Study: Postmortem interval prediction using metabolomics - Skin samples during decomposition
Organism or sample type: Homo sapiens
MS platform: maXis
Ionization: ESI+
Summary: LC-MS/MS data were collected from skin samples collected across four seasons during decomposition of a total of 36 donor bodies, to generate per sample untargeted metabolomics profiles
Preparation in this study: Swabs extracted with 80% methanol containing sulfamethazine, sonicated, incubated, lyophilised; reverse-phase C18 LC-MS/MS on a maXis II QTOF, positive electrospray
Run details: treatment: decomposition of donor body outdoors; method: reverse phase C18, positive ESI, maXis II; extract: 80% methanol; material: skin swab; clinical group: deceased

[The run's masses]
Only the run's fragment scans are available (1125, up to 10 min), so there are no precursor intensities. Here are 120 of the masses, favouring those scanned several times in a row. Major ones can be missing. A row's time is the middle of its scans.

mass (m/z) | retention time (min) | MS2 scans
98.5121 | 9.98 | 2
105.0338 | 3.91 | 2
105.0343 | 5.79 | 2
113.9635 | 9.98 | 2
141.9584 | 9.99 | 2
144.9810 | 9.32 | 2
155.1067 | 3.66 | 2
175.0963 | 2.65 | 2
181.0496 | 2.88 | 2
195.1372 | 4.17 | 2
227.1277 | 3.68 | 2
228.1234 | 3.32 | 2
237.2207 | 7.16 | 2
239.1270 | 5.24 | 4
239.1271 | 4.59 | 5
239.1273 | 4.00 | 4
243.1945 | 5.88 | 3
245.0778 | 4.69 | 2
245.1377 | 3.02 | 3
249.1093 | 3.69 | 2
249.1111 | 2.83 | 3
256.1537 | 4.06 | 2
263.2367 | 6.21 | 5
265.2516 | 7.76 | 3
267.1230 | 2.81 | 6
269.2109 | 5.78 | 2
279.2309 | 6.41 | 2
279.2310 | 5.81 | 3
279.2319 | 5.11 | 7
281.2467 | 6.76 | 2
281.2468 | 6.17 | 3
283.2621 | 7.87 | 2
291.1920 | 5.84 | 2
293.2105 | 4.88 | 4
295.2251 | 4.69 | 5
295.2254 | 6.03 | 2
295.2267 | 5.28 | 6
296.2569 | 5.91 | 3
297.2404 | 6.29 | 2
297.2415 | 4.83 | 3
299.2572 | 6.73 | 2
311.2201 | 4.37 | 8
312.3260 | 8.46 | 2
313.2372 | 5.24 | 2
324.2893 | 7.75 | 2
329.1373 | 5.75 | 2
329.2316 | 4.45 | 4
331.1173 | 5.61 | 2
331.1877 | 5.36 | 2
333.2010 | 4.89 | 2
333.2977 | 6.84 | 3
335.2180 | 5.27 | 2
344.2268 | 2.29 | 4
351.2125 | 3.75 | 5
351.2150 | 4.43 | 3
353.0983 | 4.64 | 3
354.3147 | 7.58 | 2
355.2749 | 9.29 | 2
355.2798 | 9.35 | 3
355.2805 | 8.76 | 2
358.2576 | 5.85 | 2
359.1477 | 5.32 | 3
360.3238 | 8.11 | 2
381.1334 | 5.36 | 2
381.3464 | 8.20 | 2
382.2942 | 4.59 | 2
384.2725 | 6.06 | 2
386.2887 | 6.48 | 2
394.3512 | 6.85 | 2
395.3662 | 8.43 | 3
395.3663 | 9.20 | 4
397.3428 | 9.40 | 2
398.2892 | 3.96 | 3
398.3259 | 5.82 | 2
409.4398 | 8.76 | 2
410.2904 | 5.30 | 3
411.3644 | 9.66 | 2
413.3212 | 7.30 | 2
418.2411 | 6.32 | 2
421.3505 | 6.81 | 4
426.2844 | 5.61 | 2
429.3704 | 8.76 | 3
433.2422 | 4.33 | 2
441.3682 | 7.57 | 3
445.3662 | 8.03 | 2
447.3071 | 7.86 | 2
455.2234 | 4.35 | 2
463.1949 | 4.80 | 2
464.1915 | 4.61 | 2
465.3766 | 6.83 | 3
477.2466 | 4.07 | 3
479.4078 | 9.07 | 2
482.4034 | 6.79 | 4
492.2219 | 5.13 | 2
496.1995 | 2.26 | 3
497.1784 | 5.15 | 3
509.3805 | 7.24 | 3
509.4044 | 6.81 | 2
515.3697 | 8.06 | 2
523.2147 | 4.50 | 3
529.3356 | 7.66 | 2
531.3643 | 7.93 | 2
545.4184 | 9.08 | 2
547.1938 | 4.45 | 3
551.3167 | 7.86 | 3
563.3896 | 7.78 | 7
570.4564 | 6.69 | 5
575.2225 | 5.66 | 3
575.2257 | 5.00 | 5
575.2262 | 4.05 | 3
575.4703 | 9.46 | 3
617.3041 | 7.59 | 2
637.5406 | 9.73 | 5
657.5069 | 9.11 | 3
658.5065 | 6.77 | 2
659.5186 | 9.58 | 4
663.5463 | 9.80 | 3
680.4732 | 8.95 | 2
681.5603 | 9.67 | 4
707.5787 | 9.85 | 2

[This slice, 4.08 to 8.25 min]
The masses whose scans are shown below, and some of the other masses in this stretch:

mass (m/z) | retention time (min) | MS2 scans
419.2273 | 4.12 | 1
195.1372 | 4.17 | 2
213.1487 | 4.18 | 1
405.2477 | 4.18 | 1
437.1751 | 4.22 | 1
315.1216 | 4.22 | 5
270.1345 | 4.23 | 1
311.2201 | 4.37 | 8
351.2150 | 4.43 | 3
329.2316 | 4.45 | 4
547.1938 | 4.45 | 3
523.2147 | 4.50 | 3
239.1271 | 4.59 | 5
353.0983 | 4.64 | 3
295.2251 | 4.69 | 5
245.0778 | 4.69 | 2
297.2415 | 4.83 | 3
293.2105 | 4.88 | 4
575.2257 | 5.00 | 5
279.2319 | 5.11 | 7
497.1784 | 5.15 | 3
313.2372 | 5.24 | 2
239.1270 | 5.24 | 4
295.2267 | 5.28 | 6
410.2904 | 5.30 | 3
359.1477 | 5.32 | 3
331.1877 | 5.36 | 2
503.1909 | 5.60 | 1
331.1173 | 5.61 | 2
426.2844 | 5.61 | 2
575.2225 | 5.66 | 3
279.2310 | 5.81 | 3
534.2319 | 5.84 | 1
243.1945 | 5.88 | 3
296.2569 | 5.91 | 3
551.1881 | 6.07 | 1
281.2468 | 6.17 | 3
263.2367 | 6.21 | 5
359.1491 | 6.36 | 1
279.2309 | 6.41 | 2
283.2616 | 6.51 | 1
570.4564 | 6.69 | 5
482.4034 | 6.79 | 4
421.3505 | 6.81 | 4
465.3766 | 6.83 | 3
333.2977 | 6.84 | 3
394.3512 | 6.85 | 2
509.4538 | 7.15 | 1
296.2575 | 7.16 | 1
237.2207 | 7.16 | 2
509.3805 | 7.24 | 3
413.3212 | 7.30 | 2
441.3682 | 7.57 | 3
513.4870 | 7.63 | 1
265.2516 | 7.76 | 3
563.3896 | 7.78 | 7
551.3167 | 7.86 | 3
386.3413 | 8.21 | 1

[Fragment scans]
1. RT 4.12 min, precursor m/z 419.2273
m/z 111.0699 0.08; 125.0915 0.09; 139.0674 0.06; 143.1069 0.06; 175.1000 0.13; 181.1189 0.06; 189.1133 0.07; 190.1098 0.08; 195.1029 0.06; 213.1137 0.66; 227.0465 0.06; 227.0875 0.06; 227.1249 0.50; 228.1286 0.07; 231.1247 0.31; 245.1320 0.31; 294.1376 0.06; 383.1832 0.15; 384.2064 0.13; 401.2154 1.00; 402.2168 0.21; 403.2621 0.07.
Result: Ion formula probably C20H35O9+.
Peaks:
- 143.1069 C8H15O2+
- 189.1133 C9H17O4+
- 195.1029 C11H15O3+
- 213.1137 C11H17O4+
- 227.0875 C18H11+
- 231.1247 C11H19O5+
- 401.2154 C20H33O8+

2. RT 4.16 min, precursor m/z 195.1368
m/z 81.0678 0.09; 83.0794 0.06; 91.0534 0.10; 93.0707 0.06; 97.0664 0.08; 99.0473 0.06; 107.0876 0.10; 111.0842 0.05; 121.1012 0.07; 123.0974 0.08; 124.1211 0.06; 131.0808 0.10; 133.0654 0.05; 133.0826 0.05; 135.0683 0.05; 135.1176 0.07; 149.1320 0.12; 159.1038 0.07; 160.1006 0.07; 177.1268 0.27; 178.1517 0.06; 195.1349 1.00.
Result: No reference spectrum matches. No formula scored well. Precursor loses H2O to 177.1268, H2O + NH3 to 160.1006, CH2O2 to 149.1320, C2H4O2 to 135.1176. Small ions: 135.1176 C10H15+, 93.0707 C7H9+.

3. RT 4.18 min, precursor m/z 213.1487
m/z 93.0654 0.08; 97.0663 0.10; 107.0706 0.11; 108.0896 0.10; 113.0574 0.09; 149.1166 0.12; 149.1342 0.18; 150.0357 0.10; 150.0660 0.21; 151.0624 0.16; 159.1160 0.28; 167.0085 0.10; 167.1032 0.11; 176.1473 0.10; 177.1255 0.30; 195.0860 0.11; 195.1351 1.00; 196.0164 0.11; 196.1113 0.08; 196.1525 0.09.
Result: Ion C12H21O3+, likely [M+H]+ of C12H20O3; structure open.

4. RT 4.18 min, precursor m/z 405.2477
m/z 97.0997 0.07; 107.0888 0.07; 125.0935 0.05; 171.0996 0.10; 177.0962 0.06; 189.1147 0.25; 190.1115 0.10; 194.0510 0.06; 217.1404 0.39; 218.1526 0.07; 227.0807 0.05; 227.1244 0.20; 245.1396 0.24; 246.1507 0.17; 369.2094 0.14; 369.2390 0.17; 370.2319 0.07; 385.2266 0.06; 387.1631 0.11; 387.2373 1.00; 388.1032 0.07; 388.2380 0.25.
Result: The ion is C20H37O8+. This scan alone may not settle the call. Much of the strong signal is not assigned to this ion.

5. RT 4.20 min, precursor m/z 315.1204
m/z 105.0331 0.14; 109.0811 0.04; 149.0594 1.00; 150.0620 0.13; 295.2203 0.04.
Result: [M+H]+ of C18H18O5; best candidate, uncertain: Diethylene glycol dibenzoate, O=C(OCCOCCOC(=O)c1ccccc1)c1ccccc1. This scan alone may not settle the call. Confidence 0.50.
Peaks:
- 105.0331 C7H5O+
- 149.0594 C9H9O2+
Candidates for C18H18O5 [M+H]+, with the chance of each:
- Diethylene glycol dibenzoate, O=C(OCCOCCOC(=O)c1ccccc1)c1ccccc1 0.50
- something else 0.50

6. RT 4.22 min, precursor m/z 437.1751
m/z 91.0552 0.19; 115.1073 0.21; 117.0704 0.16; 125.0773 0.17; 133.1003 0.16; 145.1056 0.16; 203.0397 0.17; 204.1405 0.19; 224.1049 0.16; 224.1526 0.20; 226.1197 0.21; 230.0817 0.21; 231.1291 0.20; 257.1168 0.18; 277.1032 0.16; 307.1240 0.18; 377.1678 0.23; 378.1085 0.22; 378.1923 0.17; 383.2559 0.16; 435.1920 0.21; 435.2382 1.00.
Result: The ion is C20H30NaO9+. This scan alone may not settle the call.

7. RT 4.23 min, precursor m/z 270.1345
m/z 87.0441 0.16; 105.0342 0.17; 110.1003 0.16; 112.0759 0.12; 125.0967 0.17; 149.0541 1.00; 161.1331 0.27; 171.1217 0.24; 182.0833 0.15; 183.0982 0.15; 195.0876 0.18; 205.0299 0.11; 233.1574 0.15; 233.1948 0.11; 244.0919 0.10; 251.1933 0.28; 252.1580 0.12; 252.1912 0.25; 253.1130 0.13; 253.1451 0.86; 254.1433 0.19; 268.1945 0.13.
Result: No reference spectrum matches. No formula scored well. Small ions: 161.1331 C12H17+, 87.0441 C4H7O2+.

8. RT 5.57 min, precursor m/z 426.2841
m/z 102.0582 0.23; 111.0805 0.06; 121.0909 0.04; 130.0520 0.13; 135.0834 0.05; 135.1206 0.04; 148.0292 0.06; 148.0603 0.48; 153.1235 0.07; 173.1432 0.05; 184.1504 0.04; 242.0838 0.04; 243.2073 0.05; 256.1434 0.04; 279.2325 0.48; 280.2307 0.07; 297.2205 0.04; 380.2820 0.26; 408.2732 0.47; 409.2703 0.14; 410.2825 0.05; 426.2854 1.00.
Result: Ion C23H40NO6+, likely [M+H]+ of C23H39NO6; structure open. Confidence 0.90. Class: Carboxylic acids and derivatives.
Peaks:
- 111.0805 C7H11O+
- 148.0603 C5H10NO4+
- 279.2325 C18H31O2+
- 297.2205 C21H29O+
- 380.2820 C22H38NO4+
- 408.2732 C23H38NO5+
- 426.2854 precursor

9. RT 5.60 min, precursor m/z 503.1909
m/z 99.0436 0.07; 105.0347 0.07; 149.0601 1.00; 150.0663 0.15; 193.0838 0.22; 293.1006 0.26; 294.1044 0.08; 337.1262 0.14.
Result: Ion C26H31O10+, likely [M+H]+ of C26H30O10; structure open. Confidence 0.95.
Peaks:
- 99.0436 C5H7O2+
- 105.0347 C7H5O+
- 149.0601 C9H9O2+
- 293.1006 C15H17O6+
Candidates for C26H30O10 [M+H]+, with the chance of each:
- O=C(CCC(=O)OCCOCCOC(=O)c1ccccc1)OCCOCCOC(=O)c1ccccc1 (in silico) 0.22
- something else 0.78

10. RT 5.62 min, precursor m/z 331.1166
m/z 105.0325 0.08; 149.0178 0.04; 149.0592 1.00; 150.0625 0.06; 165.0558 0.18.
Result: Ion C18H19O6+, likely [M+H]+ of C18H18O6; structure open. Confidence 0.96. Class: Benzene and substituted derivatives.
Peaks:
- 105.0325 C7H5O+
- 149.0592 C9H9O2+
- 165.0558 C9H9O3+
Candidates for C18H18O6 [M+H]+, with the chance of each:
- O=C(OCCOCCOC(=O)c1ccc(O)cc1)c1ccccc1 (in silico) 0.17
- O=C(OCCOCCOC(=O)c1ccccc1O)c1ccccc1 (in silico) 0.06
- something else 0.77

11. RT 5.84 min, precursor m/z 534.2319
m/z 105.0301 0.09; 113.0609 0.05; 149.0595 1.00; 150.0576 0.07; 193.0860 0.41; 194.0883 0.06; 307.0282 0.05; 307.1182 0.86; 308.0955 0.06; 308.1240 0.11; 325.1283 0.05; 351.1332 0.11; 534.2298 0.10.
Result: Ion C27H36NO10+, likely [M+NH4]+ of C27H32O10; structure open. Confidence 0.94.
Peaks:
- 113.0609 C6H9O2+
- 149.0595 C9H9O2+
- 193.0860 C11H13O3+
- 307.1182 C16H19O6+
- 308.0955 C11H18NO9+
- 325.1283 C16H21O7+
- 534.2298 precursor
Candidates for C27H32O10 [M+NH4]+, with the chance of each:
- O=C(CCCC(=O)OCCOCCOC(=O)c1ccccc1)OCCOCCOC(=O)c1ccccc1 (in silico) 0.20
- something else 0.80

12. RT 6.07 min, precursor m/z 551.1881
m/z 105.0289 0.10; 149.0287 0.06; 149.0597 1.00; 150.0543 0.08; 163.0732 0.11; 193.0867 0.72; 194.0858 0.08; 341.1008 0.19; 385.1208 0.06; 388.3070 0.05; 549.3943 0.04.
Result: Ion C30H31O10+, likely [M+H]+ of C30H30O10; structure open. Confidence 0.93.
Peaks:
- 149.0597 C9H9O2+
- 193.0867 C11H13O3+
- 341.1008 C19H17O6+
- 385.1208 C28H17O2+
Candidates for C30H30O10 [M+H]+, with the chance of each:
- O=C(OCCOCCOC(=O)c1ccccc1C(=O)OCCOCCOC(=O)c1ccccc1)c1ccccc1 (in silico) 0.22
- something else 0.78

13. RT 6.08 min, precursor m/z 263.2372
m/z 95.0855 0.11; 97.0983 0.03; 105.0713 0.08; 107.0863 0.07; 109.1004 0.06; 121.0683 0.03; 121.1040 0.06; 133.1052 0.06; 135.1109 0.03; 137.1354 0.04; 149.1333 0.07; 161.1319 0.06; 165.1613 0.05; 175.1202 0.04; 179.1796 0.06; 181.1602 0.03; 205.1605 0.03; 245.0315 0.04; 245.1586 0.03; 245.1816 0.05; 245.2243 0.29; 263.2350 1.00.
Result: The ion is C18H31O+. Confidence 0.95.
Peaks:
- 95.0855 C7H11+
- 105.0713 C8H9+
- 107.0863 C8H11+
- 109.1004 C8H13+
- 149.1333 C11H17+
- 161.1319 C12H17+
- 179.1796 C13H23+
- 181.1602 C12H21O+
- 205.1605 C14H21O+
- 245.2243 C18H29+
- 263.2350 precursor

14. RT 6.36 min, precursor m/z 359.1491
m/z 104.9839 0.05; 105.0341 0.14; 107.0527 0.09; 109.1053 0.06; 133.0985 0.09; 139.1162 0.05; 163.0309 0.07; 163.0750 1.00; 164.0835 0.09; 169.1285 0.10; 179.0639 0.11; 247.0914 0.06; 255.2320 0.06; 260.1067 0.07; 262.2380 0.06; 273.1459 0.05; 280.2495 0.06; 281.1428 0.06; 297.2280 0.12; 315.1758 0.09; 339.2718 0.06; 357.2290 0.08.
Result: Ion C20H23O6+, likely [M+H]+ of C20H22O6; structure open. Confidence 0.90.
Peaks:
- 105.0341 C7H5O+
- 163.0750 C10H11O2+
- 273.1459 C17H21O3+

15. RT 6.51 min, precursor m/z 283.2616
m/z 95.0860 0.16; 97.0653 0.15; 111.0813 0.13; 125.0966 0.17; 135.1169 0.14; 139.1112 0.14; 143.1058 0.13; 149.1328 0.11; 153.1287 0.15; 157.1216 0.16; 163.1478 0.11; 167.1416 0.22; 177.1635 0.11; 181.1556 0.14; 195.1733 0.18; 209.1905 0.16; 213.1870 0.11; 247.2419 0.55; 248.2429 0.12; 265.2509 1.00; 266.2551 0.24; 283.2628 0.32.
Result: The ion is C18H35O2+. Confidence 1.00.
Peaks:
- 95.0860 C7H11+
- 97.0653 C6H9O+
- 111.0813 C7H11O+
- 125.0966 C8H13O+
- 135.1169 C10H15+
- 139.1112 C9H15O+
- 143.1058 C8H15O2+
- 149.1328 C11H17+
- 153.1287 C10H17O+
- 157.1216 C9H17O2+
- 167.1416 C11H19O+
- 195.1733 C13H23O+
- 209.1905 C14H25O+
- 213.1870 C13H25O2+
- 247.2419 C18H31+
- 265.2509 C18H33O+
- 283.2628 precursor

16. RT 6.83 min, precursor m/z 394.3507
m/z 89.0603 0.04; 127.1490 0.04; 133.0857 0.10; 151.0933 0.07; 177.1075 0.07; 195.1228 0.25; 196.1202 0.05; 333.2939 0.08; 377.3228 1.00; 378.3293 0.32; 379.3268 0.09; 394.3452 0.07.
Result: Ion C21H48NO5+, likely [M+NH4]+ of C21H44O5; structure open. Confidence 0.95.
Peaks:
- 127.1490 C9H19+
- 195.1228 C8H19O5+
- 196.1202 C7H18NO5+
- 377.3228 C21H45O5+
Candidates for C21H44O5 [M+NH4]+, with the chance of each:
- 2-[2-[2-(2-tridecoxyethoxy)ethoxy]ethoxy]ethanol, CCCCCCCCCCCCCOCCOCCOCCOCCO 0.24
- 2-[2-[2-[2-(11-methyldodecoxy)ethoxy]ethoxy]ethoxy]ethanol, CC(C)CCCCCCCCCCOCCOCCOCCOCCO 0.10
- CCCCCCCCCC(C)CCOCCOCCOCCOCCO (in silico) 0.03
- something else 0.63

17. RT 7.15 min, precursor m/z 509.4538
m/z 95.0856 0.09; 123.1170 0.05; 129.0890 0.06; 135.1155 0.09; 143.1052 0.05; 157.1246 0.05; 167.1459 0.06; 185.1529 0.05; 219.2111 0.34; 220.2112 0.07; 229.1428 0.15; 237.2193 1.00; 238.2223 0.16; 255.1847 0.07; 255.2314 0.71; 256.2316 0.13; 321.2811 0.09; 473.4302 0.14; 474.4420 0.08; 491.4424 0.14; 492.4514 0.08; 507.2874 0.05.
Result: The ion is C32H61O4+. Confidence 1.00.
Peaks:
- 95.0856 C7H11+
- 123.1170 C9H15+
- 135.1155 C10H15+
- 143.1052 C8H15O2+
- 185.1529 C11H21O2+
- 219.2111 C16H27+
- 229.1428 C12H21O4+
- 237.2193 C16H29O+
- 255.2314 C16H31O2+
- 321.2811 C21H37O2+
- 491.4424 C32H59O3+

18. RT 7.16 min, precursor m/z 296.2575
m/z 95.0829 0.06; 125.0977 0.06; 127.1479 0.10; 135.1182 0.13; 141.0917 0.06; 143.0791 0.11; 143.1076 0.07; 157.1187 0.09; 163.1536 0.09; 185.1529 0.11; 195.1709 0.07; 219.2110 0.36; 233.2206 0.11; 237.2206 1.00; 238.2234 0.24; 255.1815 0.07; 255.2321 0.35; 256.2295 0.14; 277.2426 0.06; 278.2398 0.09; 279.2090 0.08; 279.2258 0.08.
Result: The ion is C18H34NO2+. Confidence 0.90.
Peaks:
- 125.0977 C8H13O+
- 127.1479 C9H19+
- 135.1182 C10H15+
- 141.0917 C8H13O2+
- 143.1076 C8H15O2+
- 185.1529 C11H21O2+
- 219.2110 C16H27+
- 237.2206 C16H29O+
- 255.2321 C16H31O2+
- 256.2295 C15H30NO2+

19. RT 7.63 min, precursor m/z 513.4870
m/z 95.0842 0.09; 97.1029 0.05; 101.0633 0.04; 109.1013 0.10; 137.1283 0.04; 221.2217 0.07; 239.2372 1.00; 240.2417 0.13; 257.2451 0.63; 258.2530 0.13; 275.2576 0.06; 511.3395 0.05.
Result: The ion is C32H65O4+. Confidence 0.96.
Peaks:
- 95.0842 C7H11+
- 97.1029 C7H13+
- 109.1013 C8H13+
- 239.2372 C16H31O+
- 257.2451 C16H33O2+
- 275.2576 C16H35O3+

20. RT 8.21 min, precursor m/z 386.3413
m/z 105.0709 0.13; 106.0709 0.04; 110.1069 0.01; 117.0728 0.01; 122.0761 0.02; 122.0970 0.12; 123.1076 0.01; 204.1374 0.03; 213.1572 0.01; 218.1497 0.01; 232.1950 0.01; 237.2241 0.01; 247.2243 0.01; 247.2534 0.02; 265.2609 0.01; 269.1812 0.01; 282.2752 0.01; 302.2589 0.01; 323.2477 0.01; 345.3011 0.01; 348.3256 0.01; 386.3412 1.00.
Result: Ion C26H44NO+, likely [M+H]+ of C26H43NO; structure open. Confidence 0.97. Class: Fatty Acyls.
Peaks:
- 105.0709 C8H9+
- 122.0970 C8H12N+
- 204.1374 C13H18NO+
- 348.3256 C23H42NO+
- 386.3412 precursor

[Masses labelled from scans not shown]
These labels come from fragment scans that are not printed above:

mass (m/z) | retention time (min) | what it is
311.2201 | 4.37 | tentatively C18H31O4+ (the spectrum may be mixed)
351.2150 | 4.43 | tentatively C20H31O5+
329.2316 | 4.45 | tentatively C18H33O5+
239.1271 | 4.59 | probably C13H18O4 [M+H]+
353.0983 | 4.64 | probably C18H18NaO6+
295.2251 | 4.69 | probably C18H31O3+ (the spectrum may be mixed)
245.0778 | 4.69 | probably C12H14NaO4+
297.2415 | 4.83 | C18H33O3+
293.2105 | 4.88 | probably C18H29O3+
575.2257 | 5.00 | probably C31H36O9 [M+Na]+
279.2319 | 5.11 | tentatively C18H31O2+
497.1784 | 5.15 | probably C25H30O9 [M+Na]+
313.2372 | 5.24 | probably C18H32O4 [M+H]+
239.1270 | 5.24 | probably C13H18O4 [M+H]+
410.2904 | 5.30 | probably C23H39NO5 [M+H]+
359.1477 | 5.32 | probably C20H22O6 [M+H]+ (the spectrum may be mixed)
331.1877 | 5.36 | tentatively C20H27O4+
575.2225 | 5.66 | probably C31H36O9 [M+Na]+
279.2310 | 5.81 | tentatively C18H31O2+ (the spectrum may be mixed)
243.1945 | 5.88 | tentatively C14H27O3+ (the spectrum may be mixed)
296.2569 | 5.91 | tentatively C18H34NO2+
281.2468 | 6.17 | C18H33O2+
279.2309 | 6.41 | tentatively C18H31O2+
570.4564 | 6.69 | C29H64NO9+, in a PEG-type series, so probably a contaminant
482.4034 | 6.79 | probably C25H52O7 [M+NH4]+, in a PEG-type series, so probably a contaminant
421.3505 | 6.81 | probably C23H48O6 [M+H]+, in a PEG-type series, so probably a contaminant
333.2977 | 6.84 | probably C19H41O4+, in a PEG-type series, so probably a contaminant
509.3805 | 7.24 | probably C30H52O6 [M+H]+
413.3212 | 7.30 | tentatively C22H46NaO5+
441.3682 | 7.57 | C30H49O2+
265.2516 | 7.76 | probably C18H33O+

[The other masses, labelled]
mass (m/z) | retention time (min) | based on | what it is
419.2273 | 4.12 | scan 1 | tentatively C20H35O9+
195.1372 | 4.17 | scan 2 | no label
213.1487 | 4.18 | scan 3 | probably C12H20O3 [M+H]+
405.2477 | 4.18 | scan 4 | probably C20H37O8+ (the spectrum may be mixed)
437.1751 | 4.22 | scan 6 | probably C20H30NaO9+
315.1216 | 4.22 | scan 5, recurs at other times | tentatively Diethylene glycol dibenzoate, C18H18O5 [M+H]+, usually a lab contaminant (perhaps background, or a peak's tail)
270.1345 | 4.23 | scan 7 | no label
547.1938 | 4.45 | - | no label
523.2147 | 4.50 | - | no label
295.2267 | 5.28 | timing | probably [M+H-H2O]+ of the molecule that gives 313.2372 (C18H32O4)
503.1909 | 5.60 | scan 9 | probably C26H30O10 [M+H]+
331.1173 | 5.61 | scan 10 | probably C18H18O6 [M+H]+
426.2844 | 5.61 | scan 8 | probably C23H39NO6 [M+H]+
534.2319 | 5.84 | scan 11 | probably C27H32O10 [M+NH4]+
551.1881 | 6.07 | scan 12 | probably C30H30O10 [M+H]+
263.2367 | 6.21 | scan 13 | C18H31O+
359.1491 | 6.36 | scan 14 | probably C20H22O6 [M+H]+
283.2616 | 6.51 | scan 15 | C18H35O2+
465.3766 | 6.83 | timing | probably [M+H]+ of the molecule that gives 482.4034 (C25H52O7), in a PEG-type series, so probably a contaminant
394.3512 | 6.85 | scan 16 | probably C21H44O5 [M+NH4]+, in a PEG-type series, so probably a contaminant
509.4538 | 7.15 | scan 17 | C32H61O4+
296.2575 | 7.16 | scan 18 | C18H34NO2+
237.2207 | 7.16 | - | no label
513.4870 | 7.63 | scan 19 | C32H65O4+
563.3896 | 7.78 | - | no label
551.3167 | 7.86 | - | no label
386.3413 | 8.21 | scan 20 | probably C26H43NO [M+H]+

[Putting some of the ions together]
- At 5.24 min, 2 masses probably come from one molecule, C18H32O4: 313.2372 [M+H]+ and 295.2267 [M+H-H2O]+.
- At 6.79 min, 2 masses probably come from one molecule, C25H52O7, in a PEG-type series, so probably a contaminant: 482.4034 [M+NH4]+ and 465.3766 [M+H]+.